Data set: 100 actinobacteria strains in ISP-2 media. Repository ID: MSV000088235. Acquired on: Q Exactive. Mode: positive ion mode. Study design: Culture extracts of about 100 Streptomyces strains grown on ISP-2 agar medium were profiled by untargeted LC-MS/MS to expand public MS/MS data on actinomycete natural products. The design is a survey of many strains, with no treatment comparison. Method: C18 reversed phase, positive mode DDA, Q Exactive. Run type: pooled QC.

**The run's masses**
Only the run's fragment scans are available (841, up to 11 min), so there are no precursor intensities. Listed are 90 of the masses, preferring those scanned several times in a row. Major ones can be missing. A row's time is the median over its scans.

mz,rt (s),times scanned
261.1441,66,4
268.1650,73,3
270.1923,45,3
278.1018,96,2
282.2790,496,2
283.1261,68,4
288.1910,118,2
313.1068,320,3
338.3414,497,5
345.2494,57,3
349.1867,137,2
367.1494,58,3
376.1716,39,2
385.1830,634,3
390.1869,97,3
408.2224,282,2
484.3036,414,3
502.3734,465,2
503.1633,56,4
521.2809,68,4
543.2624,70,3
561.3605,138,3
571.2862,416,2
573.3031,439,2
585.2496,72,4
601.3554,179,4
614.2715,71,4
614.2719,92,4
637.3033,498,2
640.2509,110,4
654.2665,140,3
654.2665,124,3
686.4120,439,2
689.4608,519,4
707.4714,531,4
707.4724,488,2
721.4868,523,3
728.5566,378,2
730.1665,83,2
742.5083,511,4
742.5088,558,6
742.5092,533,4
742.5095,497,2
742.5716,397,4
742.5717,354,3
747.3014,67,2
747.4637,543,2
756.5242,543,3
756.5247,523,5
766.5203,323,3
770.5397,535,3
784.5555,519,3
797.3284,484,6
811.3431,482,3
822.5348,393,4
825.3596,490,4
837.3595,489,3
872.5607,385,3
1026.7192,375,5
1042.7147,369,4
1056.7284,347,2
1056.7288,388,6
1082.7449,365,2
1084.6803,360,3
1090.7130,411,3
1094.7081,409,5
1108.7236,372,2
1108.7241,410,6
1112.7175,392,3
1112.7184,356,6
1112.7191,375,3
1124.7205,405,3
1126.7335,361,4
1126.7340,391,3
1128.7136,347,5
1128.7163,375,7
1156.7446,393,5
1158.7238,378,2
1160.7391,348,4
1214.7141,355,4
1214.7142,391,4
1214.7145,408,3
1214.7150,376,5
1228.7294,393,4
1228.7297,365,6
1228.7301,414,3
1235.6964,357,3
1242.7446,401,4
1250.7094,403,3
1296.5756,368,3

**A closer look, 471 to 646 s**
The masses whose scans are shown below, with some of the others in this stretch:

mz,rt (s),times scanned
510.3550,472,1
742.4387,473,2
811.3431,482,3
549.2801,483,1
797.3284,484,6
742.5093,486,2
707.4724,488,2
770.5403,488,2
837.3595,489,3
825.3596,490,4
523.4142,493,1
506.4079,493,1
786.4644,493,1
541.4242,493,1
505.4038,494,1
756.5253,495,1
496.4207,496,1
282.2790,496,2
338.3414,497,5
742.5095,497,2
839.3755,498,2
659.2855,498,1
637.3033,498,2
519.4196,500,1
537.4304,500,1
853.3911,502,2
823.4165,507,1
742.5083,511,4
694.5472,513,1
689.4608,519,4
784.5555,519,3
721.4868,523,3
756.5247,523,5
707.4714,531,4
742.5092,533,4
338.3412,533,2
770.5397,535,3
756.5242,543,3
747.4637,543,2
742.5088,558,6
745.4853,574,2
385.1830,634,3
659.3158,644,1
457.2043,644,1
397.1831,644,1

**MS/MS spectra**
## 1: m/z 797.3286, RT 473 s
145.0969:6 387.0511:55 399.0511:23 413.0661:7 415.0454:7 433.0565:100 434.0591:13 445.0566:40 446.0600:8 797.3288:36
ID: Fragments with one fitting formula: 145.0969 C6H13N2O2+. No confident formula. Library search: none.

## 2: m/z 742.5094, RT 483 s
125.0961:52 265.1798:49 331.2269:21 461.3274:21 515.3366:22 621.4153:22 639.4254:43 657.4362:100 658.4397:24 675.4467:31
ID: [M+NH4]+ of C40H68O11; best candidate, uncertain: Nigericin, COC1CC(CC2CCC(C)C(C(C)C(=O)O)O2)OC2(OC(C)(C3CCC(C)(C4OC(C5OC(O)(CO)C(C)CC5C)CC4C)O3)CC2C)C1C.
Peaks:
m/z 125.0961 C8H13O+
m/z 265.1798 C16H25O3+
m/z 331.2269 C21H31O3+
m/z 639.4254 C39H59O7+
m/z 657.4362 C39H61O8+
m/z 675.4467 C39H63O9+
Chance of each structure for C40H68O11 [M+NH4]+:
Nigericin, COC1CC(CC2CCC(C)C(C(C)C(=O)O)O2)OC2(OC(C)(C3CCC(C)(C4OC(C5OC(O)(CO)C(C)CC5C)CC4C)O3)CC2C)C1C (0.53)
Abierixin, COC1CC(CC(O)CCC(C)C=C(C)C(=O)O)OC2(OC(C)(C3CCC(C)(C4OC(C5OC(O)(CO)C(C)CC5C)CC4C)O3)CC2C)C1C (0.14)
not listed (0.33)

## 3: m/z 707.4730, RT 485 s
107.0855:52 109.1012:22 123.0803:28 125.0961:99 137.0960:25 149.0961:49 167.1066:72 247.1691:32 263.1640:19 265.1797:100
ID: Appears at about the same time as scan 2, and the two masses fit one molecule, C40H68O11, as [M+NH4]+ there and [M+H-H2O]+ here. That would make the ion C40H67O10+.
Peaks:
m/z 107.0855 C8H11+
m/z 109.1012 C8H13+
m/z 123.0803 C8H11O+
m/z 125.0961 C8H13O+
m/z 137.0960 C9H13O+
m/z 149.0961 C10H13O+
m/z 167.1066 C10H15O2+
m/z 247.1691 C16H23O2+
m/z 263.1640 C16H23O3+
m/z 265.1797 C16H25O3+
Chance of each structure:
Nigericin, COC1CC(CC2CCC(C)C(C(C)C(=O)O)O2)OC2(OC(C)(C3CCC(C)(C4OC(C5OC(O)(CO)C(C)CC5C)CC4C)O3)CC2C)C1C as [M+H-H2O]+ (0.20)
COC1CC(CC2CCC(C)C(C(C)C(=O)O)O2)OC2(OC(C)(C3CCC(C)(C4OC(C5OC(C=O)C(C)CC5C)CC4C)O3)CC2C)C1C as [M+H]+ (0.08)
Abierixin, COC1CC(CC(O)CCC(C)C=C(C)C(=O)O)OC2(OC(C)(C3CCC(C)(C4OC(C5OC(O)(CO)C(C)CC5C)CC4C)O3)CC2C)C1C as [M+H-H2O]+ (0.06)
not listed (0.66)

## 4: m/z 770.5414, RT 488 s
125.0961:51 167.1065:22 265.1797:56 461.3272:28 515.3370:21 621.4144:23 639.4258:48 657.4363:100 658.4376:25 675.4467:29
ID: C42H76NO11+; most likely C42H72O11 as [M+NH4]+. No structure assigned.
Peaks:
m/z 125.0961 C8H13O+
m/z 167.1065 C10H15O2+
m/z 265.1797 C16H25O3+
m/z 461.3272 C28H45O5+
m/z 639.4258 C39H59O7+
m/z 657.4363 C39H61O8+
m/z 675.4467 C39H63O9+

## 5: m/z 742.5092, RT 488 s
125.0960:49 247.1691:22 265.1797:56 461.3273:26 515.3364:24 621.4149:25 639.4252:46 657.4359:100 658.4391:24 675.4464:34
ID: [M+NH4]+ of C40H68O11; best candidate, uncertain: Nigericin, COC1CC(CC2CCC(C)C(C(C)C(=O)O)O2)OC2(OC(C)(C3CCC(C)(C4OC(C5OC(O)(CO)C(C)CC5C)CC4C)O3)CC2C)C1C.
Peaks:
m/z 125.0960 C8H13O+
m/z 247.1691 C16H23O2+
m/z 265.1797 C16H25O3+
m/z 639.4252 C39H59O7+
m/z 657.4359 C39H61O8+
m/z 675.4464 C39H63O9+
Chance of each structure for C40H68O11 [M+NH4]+:
Nigericin, COC1CC(CC2CCC(C)C(C(C)C(=O)O)O2)OC2(OC(C)(C3CCC(C)(C4OC(C5OC(O)(CO)C(C)CC5C)CC4C)O3)CC2C)C1C (0.53)
Abierixin, COC1CC(CC(O)CCC(C)C=C(C)C(=O)O)OC2(OC(C)(C3CCC(C)(C4OC(C5OC(O)(CO)C(C)CC5C)CC4C)O3)CC2C)C1C (0.14)
not listed (0.33)

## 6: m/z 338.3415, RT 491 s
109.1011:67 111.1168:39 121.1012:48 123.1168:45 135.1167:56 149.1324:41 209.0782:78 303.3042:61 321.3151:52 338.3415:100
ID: Tentatively the lipid FA 22:1 amide (C22H43NO, [M+H]+).
Peaks:
m/z 109.1011 C8H13+
m/z 111.1168 C8H15+
m/z 121.1012 C9H13+
m/z 123.1168 C9H15+
m/z 135.1167 C10H15+
m/z 149.1324 C11H17+
m/z 303.3042 C22H39+ (loss of H2O + NH3)
m/z 321.3151 C22H41O+ (loss of NH3)
m/z 338.3415 C22H44NO+ (precursor)

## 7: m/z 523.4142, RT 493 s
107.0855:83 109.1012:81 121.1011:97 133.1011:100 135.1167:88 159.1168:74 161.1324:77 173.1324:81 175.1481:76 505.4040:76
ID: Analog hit: Dehydroeburicoic acid | C=C(CCC(C(=O)O)C1CCC2(C)C3=CCC4C(C)(CCC(O)C4(C)C)C3=CCC12C)C(C)C | [M+H]+ | delta +54.0470 | +C4H6. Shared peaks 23, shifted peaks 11. That gives C35H54O3 ([M+H]+). Treat the relationship as a lead only.
Peaks:
m/z 107.0855 C8H11+
m/z 109.1012 C8H13+
m/z 121.1011 C9H13+
m/z 133.1011 C10H13+
m/z 135.1167 C10H15+
m/z 159.1168 C12H15+
m/z 161.1324 C12H17+
m/z 173.1324 C13H17+
m/z 175.1481 C13H19+
m/z 505.4040 C35H53O2+ (loss of H2O)

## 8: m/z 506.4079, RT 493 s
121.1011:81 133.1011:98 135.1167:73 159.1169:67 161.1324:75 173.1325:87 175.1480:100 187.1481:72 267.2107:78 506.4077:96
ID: Fragments with one fitting formula: 173.1325 C13H17+, 161.1324 C12H17+, 159.1169 C12H15+, 135.1167 C10H15+, 133.1011 C10H13+, 121.1011 C9H13+. No confident formula. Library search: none.

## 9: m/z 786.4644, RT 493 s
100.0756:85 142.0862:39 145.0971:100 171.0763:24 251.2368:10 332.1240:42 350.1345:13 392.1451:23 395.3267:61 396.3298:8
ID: Composition C41H64N5O10+; not identified further. Class: Carboxylic acids and derivatives.
Peaks:
m/z 100.0756 C5H10NO+
m/z 142.0862 C7H12NO2+
m/z 145.0971 C6H13N2O2+
m/z 171.0763 C7H11N2O3+
m/z 251.2368 C17H31O+
m/z 332.1240 C16H18N3O5+
m/z 350.1345 C16H20N3O6+
m/z 392.1451 C18H22N3O7+
m/z 395.3267 C23H43N2O3+

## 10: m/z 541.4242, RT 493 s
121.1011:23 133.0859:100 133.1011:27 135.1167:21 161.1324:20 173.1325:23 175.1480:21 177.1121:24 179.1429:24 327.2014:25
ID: Best ion formula, uncertain: C35H57O4+.
Peaks:
m/z 121.1011 C9H13+
m/z 133.1011 C10H13+
m/z 135.1167 C10H15+
m/z 161.1324 C12H17+
m/z 173.1325 C13H17+
m/z 175.1480 C13H19+
m/z 179.1429 C12H19O+

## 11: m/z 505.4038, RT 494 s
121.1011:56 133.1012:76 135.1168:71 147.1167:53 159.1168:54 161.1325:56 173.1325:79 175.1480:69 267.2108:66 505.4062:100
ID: Elutes with scan 7, and together they fit one molecule, C35H54O3, as [M+H]+ there and [M+H-H2O]+ here. The ion is then C35H53O2+.
Peaks:
m/z 121.1011 C9H13+
m/z 133.1012 C10H13+
m/z 135.1168 C10H15+
m/z 147.1167 C11H15+
m/z 159.1168 C12H15+
m/z 161.1325 C12H17+
m/z 173.1325 C13H17+
m/z 175.1480 C13H19+
m/z 267.2108 C20H27+
m/z 505.4062 C35H53O2+ (precursor)

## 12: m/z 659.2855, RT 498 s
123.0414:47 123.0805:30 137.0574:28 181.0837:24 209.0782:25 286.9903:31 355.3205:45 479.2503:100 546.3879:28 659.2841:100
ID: Level 4: C23H47F3N4O12P+.
Peaks:
m/z 123.0414 C5H6F3+
m/z 123.0805 C8H11O+
m/z 137.0574 C6H8F3+
m/z 181.0837 C8H12F3O+
m/z 209.0782 C9H12F3O2+
m/z 659.2841 C23H47F3N4O12P+ (precursor)

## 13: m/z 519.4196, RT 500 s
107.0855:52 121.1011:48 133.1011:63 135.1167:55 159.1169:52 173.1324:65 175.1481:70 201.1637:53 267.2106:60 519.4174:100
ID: Composition C36H55O2+; not identified further. Another ion of the same compound would help confirm this.
Peaks:
m/z 107.0855 C8H11+
m/z 121.1011 C9H13+
m/z 133.1011 C10H13+
m/z 135.1167 C10H15+
m/z 159.1169 C12H15+
m/z 173.1324 C13H17+
m/z 175.1481 C13H19+
m/z 201.1637 C15H21+
m/z 267.2106 C20H27+
m/z 519.4174 C36H55O2+ (precursor)

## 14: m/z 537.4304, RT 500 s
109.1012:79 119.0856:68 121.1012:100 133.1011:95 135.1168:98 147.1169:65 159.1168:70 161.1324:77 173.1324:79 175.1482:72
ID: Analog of Dehydroeburicoic acid (C=C(CCC(C(=O)O)C1CCC2(C)C3=CCC4C(C)(CCC(O)C4(C)C)C3=CCC12C)C(C)C); mass difference +68.0626, +C5H8. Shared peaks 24, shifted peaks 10. Ion C36H57O3+, neutral C36H56O3. The scaffold is a hypothesis.
Peaks:
m/z 109.1012 C8H13+
m/z 119.0856 C9H11+
m/z 121.1012 C9H13+
m/z 133.1011 C10H13+
m/z 135.1168 C10H15+
m/z 147.1169 C11H15+
m/z 159.1168 C12H15+
m/z 161.1324 C12H17+
m/z 173.1324 C13H17+
m/z 175.1482 C13H19+

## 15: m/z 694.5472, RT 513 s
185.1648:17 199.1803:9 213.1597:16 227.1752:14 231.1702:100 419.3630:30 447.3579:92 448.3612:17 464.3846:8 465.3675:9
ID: No confident formula. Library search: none.

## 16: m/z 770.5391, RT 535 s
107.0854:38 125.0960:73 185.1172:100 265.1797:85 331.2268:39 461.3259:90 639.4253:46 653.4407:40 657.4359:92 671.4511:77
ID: C42H76NO11+; most likely C42H72O11 as [M+NH4]+. No structure assigned.
Peaks:
m/z 107.0854 C8H11+
m/z 125.0960 C8H13O+
m/z 185.1172 C10H17O3+
m/z 265.1797 C16H25O3+
m/z 331.2268 C21H31O3+
m/z 461.3259 C28H45O5+
m/z 639.4253 C39H59O7+
m/z 653.4407 C40H61O7+
m/z 657.4359 C39H61O8+
m/z 671.4511 C40H63O8+

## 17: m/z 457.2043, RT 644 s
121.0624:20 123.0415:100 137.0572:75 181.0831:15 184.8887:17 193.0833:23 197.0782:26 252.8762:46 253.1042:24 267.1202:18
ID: C20H34NaO10+; most likely C20H34O10 as [M+Na]+. No structure assigned.
Peaks:
m/z 121.0624 C6H10NaO+
m/z 123.0415 C5H8NaO2+
m/z 137.0572 C6H10NaO2+
m/z 181.0831 C8H14NaO3+
m/z 193.0833 C9H14NaO3+
m/z 197.0782 C8H14NaO4+
m/z 253.1042 C11H18NaO5+
m/z 267.1202 C12H20NaO5+ (loss of C8H14O5)

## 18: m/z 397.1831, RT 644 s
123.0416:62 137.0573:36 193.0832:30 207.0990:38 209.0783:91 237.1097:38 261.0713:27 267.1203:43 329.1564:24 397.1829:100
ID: C18H30NaO8+; most likely C18H30O8 as [M+Na]+. No structure assigned.
Peaks:
m/z 123.0416 C5H8NaO2+
m/z 137.0573 C6H10NaO2+
m/z 193.0832 C9H14NaO3+
m/z 207.0990 C10H16NaO3+ (loss of C8H14O5)
m/z 209.0783 C9H14NaO4+ (loss of C9H16O4)
m/z 237.1097 C11H18NaO4+ (loss of C7H12O4)
m/z 267.1203 C12H20NaO5+ (loss of C6H10O3)
m/z 329.1564 C14H26NaO7+ (loss of C4H4O)
m/z 397.1829 C18H30NaO8+ (precursor)

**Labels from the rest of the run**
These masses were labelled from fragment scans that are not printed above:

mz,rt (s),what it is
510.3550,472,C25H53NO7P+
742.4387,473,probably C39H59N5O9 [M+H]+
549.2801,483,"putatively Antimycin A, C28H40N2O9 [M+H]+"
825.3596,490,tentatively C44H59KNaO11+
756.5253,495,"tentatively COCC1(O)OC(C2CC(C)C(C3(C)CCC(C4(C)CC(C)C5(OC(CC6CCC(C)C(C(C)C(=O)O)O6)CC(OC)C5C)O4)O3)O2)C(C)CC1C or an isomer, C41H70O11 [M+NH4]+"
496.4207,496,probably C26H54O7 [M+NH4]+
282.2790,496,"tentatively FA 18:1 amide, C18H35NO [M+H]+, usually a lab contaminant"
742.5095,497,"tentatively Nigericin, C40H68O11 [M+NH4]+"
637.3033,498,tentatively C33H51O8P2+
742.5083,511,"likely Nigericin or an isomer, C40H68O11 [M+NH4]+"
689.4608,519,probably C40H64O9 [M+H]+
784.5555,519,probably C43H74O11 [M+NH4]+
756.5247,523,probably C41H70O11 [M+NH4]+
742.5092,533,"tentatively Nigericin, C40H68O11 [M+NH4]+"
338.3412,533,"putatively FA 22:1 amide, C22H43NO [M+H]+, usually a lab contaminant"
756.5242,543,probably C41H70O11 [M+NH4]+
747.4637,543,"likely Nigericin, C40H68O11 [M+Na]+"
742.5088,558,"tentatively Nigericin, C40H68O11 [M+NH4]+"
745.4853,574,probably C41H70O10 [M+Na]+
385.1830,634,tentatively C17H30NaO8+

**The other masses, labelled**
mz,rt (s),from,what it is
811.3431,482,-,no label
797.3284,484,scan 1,no label
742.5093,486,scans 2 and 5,"tentatively Nigericin, C40H68O11 [M+NH4]+"
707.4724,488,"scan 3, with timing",probably [M+H-H2O]+ of the molecule that gives 742.5093 (tentatively Nigericin)
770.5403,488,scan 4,probably C42H72O11 [M+NH4]+
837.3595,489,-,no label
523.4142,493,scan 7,probably C35H54O3 [M+H]+
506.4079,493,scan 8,no label
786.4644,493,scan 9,C41H64N5O10+
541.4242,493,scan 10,tentatively C35H57O4+
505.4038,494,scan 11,probably C35H53O2+
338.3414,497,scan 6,"tentatively FA 22:1 amide, C22H43NO [M+H]+, usually a lab contaminant"
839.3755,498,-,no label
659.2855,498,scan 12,C23H47F3N4O12P+
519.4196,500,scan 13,probably C36H55O2+
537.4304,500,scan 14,C36H57O3+
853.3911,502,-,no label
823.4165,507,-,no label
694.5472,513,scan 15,no label
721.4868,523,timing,probably [M+H-H2O]+ of the molecule that gives 756.5247 (C41H70O11)
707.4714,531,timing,probably [M+H-H2O]+ of the molecule that gives 742.5092 (tentatively Nigericin)
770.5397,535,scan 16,probably C42H72O11 [M+NH4]+
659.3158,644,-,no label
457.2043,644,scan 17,probably C20H34O10 [M+Na]+
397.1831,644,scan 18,probably C18H30O8 [M+Na]+

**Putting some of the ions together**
- At 486 s, 2 masses probably come from one molecule, tentatively Nigericin (C40H68O11): 742.5093 [M+NH4]+ and 707.4724 [M+H-H2O]+.
- At 523 s, 2 masses probably come from one molecule, C41H70O11: 756.5247 [M+NH4]+ and 721.4868 [M+H-H2O]+.
- At 533 s, 2 masses probably come from one molecule, tentatively Nigericin (C40H68O11): 742.5092 [M+NH4]+ and 707.4714 [M+H-H2O]+.